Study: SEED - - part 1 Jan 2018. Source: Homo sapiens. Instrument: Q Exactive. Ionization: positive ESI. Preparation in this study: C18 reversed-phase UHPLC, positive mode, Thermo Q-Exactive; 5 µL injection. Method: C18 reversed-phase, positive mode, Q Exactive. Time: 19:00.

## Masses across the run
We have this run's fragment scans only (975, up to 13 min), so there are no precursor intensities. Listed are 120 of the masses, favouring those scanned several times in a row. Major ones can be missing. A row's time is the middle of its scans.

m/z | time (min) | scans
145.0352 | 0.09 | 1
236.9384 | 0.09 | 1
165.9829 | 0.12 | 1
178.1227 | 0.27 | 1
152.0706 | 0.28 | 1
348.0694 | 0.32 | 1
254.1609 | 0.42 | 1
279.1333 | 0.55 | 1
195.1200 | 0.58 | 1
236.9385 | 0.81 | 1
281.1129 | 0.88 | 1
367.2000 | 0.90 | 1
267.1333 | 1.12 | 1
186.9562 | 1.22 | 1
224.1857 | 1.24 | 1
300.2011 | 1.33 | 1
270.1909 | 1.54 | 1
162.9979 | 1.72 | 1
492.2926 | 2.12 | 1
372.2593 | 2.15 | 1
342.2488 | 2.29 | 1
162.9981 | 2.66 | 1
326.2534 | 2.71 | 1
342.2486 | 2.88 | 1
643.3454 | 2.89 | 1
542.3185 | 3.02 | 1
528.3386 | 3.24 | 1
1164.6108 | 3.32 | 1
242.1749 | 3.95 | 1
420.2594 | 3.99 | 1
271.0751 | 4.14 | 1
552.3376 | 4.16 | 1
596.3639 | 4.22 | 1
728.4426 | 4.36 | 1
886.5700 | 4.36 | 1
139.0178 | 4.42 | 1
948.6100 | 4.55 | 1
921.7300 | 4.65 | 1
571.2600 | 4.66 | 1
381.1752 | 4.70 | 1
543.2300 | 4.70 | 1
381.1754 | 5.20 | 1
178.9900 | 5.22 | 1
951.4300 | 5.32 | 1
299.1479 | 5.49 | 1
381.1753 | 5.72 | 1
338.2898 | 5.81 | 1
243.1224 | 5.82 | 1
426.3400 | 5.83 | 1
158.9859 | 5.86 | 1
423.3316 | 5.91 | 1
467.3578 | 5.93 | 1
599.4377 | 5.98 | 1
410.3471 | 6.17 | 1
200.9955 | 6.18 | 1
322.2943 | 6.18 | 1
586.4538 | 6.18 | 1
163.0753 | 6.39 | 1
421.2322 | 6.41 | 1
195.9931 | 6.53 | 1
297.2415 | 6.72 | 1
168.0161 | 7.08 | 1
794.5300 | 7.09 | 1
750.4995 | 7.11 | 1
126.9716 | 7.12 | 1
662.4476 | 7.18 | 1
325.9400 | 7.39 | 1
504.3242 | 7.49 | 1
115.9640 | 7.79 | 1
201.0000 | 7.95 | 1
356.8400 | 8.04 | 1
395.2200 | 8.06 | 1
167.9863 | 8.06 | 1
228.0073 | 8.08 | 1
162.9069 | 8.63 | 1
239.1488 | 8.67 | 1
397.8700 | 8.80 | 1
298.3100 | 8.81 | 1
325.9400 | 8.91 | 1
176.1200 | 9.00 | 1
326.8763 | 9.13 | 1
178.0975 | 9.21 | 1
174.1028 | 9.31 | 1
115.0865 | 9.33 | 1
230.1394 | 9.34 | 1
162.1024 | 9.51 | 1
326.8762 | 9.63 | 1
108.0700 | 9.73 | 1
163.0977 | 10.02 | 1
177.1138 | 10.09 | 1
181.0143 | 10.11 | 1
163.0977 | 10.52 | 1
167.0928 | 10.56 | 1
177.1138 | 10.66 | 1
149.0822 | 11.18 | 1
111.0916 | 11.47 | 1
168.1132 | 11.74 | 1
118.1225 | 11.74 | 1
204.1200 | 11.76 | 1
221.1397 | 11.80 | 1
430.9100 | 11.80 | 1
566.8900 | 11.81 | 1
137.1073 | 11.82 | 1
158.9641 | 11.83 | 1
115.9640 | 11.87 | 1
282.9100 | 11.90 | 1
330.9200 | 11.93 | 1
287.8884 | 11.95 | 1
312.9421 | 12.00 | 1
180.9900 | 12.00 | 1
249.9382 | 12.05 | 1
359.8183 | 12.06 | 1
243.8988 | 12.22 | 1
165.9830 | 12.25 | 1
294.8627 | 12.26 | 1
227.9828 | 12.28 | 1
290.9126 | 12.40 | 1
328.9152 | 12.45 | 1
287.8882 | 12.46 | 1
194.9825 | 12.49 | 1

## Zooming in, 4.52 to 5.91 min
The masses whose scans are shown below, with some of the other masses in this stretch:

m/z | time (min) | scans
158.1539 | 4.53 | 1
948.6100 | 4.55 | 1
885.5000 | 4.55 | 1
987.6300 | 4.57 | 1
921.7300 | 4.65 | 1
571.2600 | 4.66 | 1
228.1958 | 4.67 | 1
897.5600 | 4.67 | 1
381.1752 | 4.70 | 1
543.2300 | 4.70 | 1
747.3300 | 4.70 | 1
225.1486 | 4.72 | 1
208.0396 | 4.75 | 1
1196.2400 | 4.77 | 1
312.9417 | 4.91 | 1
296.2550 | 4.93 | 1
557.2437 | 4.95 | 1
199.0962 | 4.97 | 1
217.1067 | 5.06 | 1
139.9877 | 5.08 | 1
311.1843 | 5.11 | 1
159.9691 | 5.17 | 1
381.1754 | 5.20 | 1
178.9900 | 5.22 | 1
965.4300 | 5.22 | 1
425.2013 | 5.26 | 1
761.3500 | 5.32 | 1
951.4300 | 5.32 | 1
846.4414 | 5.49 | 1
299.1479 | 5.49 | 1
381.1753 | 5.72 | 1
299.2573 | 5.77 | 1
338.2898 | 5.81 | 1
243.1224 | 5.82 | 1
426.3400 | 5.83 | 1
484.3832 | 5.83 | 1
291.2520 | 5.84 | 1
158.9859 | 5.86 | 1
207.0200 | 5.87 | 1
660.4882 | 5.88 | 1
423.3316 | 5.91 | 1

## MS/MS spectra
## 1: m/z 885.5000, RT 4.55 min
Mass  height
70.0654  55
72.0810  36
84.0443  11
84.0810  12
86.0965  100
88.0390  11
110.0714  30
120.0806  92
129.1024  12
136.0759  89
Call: Low-mass fragments fit 136.0759 C8H10NO+, 120.0806 C8H10N+, 86.0965 C5H12N+, 72.0810 C4H10N+, 70.0654 C4H8N+. Often a marker: 136.0759 (tyrosine immonium), 120.0806 (phenylalanine immonium), 86.0965 (leucine or isoleucine immonium); isomers are possible. No confident formula. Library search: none.

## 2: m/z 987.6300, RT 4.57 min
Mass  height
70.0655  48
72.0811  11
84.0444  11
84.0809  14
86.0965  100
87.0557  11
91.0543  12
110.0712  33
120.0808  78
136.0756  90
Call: Low-mass fragments fit 120.0808 C8H10N+, 110.0712 C5H8N3+, 86.0965 C5H12N+, 84.0809 C5H10N+, 70.0655 C4H8N+. Often a marker: 120.0808 (phenylalanine immonium), 110.0712 (histidine immonium), 86.0965 (leucine or isoleucine immonium); isomers are possible. No confident formula. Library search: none.

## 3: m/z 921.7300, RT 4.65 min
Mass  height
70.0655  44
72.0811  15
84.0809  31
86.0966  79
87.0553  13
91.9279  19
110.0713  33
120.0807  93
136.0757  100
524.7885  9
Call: Low-mass fragments fit 136.0757 C8H10NO+, 120.0807 C8H10N+, 110.0713 C5H8N3+, 86.0966 C5H12N+, 70.0655 C4H8N+. Often a marker: 136.0757 (tyrosine immonium), 120.0807 (phenylalanine immonium), 110.0713 (histidine immonium); isomers are possible. No confident formula. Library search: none.

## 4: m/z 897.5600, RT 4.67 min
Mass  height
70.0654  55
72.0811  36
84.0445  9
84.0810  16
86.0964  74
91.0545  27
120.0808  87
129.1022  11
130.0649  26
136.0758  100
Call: Low-mass fragments fit 136.0758 C8H10NO+, 120.0808 C8H10N+, 86.0964 C5H12N+, 72.0811 C4H10N+, 70.0654 C4H8N+. Often a marker: 136.0758 (tyrosine immonium), 120.0808 (phenylalanine immonium), 86.0964 (leucine or isoleucine immonium); isomers are possible. No confident formula. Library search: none.

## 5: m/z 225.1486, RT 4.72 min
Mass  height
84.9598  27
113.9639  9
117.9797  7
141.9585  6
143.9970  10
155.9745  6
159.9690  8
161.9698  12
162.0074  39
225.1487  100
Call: Ion formula probably C13H21O3+. This spectrum alone may not be enough to confirm it.

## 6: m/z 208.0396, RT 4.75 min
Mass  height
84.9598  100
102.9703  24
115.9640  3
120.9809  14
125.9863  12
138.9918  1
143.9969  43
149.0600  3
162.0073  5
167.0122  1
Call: Reads as calcium adduct ion (CaC7H10N3O2+).

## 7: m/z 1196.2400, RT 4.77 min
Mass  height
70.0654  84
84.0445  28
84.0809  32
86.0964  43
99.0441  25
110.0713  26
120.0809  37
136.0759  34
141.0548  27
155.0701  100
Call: Low-mass fragments fit 136.0759 C8H10NO+, 120.0809 C8H10N+, 86.0964 C5H12N+, 84.0809 C5H10N+, 70.0654 C4H8N+. Often a marker: 136.0759 (tyrosine immonium), 120.0809 (phenylalanine immonium), 86.0964 (leucine or isoleucine immonium); isomers are possible. No confident formula. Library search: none.

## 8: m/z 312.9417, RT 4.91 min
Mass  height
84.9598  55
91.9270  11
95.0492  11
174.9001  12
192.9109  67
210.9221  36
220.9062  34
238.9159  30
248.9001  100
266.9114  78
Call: Likely inorganic or metal-containing ion.

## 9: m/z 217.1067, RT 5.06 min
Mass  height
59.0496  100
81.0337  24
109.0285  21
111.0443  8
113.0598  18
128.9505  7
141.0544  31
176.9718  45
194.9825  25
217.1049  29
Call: Fragment formulas: 141.0544 C7H9O3+, 81.0337 C5H5O+, 59.0496 C3H7O+. Ion formula probably C10H17O5+.
Possible structures for C10H16O5 [M+H]+ (probability):
  COC1OC2(CC2O)C2OC(C)(C)OC12: 25%
  COC1C(C2CO2)OC2OC(C)(C)OC21: 6%
  none of these: 69%

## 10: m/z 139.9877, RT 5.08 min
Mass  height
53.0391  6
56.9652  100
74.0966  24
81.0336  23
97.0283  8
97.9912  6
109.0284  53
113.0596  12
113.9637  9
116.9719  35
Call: Likely inorganic or metal-containing ion. This scan alone may not settle the call.

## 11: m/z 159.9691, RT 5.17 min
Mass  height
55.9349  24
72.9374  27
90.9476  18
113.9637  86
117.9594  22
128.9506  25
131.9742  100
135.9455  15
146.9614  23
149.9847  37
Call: Likely inorganic or metal-containing ion.

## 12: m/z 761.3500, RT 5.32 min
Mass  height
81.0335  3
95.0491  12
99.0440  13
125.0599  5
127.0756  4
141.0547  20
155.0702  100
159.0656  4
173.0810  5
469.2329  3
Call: Low-mass fragments fit 141.0547 C7H9O3+, 125.0599 C7H9O2+, 99.0440 C5H7O2+, 95.0491 C6H7O+. No confident formula. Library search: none.

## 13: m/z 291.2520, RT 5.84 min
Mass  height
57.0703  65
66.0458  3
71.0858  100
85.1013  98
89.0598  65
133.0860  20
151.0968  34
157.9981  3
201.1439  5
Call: [M+H]+ of C16H34O4; probably 2-[2-(2-decoxyethoxy)ethoxy]ethanol, CCCCCCCCCCOCCOCCOCCO or a near isomer. Likely class: Organooxygen compounds.

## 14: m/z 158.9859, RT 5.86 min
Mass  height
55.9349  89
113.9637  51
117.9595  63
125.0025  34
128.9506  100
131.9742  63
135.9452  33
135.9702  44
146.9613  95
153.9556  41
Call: Likely inorganic or metal-containing ion.

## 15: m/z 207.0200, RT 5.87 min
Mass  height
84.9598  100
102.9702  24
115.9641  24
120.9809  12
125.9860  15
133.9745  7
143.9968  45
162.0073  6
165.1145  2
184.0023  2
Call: Likely inorganic or metal-containing ion.

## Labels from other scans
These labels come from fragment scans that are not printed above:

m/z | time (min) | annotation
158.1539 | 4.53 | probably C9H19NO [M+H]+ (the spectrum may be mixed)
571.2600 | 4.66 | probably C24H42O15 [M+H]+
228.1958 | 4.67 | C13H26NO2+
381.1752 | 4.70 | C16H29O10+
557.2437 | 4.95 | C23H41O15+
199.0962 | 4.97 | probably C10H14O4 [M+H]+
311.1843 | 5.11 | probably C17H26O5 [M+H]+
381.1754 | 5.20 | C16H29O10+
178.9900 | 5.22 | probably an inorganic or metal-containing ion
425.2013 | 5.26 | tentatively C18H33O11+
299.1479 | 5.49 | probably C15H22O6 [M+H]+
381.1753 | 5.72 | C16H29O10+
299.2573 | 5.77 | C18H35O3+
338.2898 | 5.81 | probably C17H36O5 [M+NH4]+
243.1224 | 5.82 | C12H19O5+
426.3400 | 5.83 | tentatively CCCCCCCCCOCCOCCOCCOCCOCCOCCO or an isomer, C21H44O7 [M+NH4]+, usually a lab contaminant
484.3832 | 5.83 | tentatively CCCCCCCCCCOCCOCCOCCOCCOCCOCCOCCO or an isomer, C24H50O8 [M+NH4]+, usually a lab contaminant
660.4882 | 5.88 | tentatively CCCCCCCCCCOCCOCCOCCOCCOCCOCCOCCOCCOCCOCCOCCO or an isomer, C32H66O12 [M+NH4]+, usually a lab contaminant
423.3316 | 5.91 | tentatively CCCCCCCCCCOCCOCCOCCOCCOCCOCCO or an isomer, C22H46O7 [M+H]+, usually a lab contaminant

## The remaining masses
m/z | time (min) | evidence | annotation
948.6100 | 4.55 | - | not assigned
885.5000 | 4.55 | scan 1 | not assigned
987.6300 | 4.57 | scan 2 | not assigned
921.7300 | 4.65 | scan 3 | not assigned
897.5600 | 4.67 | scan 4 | not assigned
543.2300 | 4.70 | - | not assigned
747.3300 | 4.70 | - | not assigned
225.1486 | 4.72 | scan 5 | tentatively C13H21O3+
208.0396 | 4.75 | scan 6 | probably a calcium adduct ion
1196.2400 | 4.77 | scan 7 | not assigned
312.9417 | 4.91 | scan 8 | probably an inorganic or metal-containing ion
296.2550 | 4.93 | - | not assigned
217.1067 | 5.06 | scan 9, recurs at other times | tentatively C10H17O5+ (perhaps background, or a peak's tail)
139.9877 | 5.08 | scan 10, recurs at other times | probably an inorganic or metal-containing ion (perhaps background, or a peak's tail)
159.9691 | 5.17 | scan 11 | probably an inorganic or metal-containing ion
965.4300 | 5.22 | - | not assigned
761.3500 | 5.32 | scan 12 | not assigned
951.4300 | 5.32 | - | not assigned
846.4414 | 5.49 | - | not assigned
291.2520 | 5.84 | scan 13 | likely 2-[2-(2-decoxyethoxy)ethoxy]ethanol or an isomer, C16H34O4 [M+H]+, usually a lab contaminant
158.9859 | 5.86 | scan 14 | probably an inorganic or metal-containing ion
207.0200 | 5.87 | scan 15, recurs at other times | probably an inorganic or metal-containing ion (perhaps background, or a peak's tail)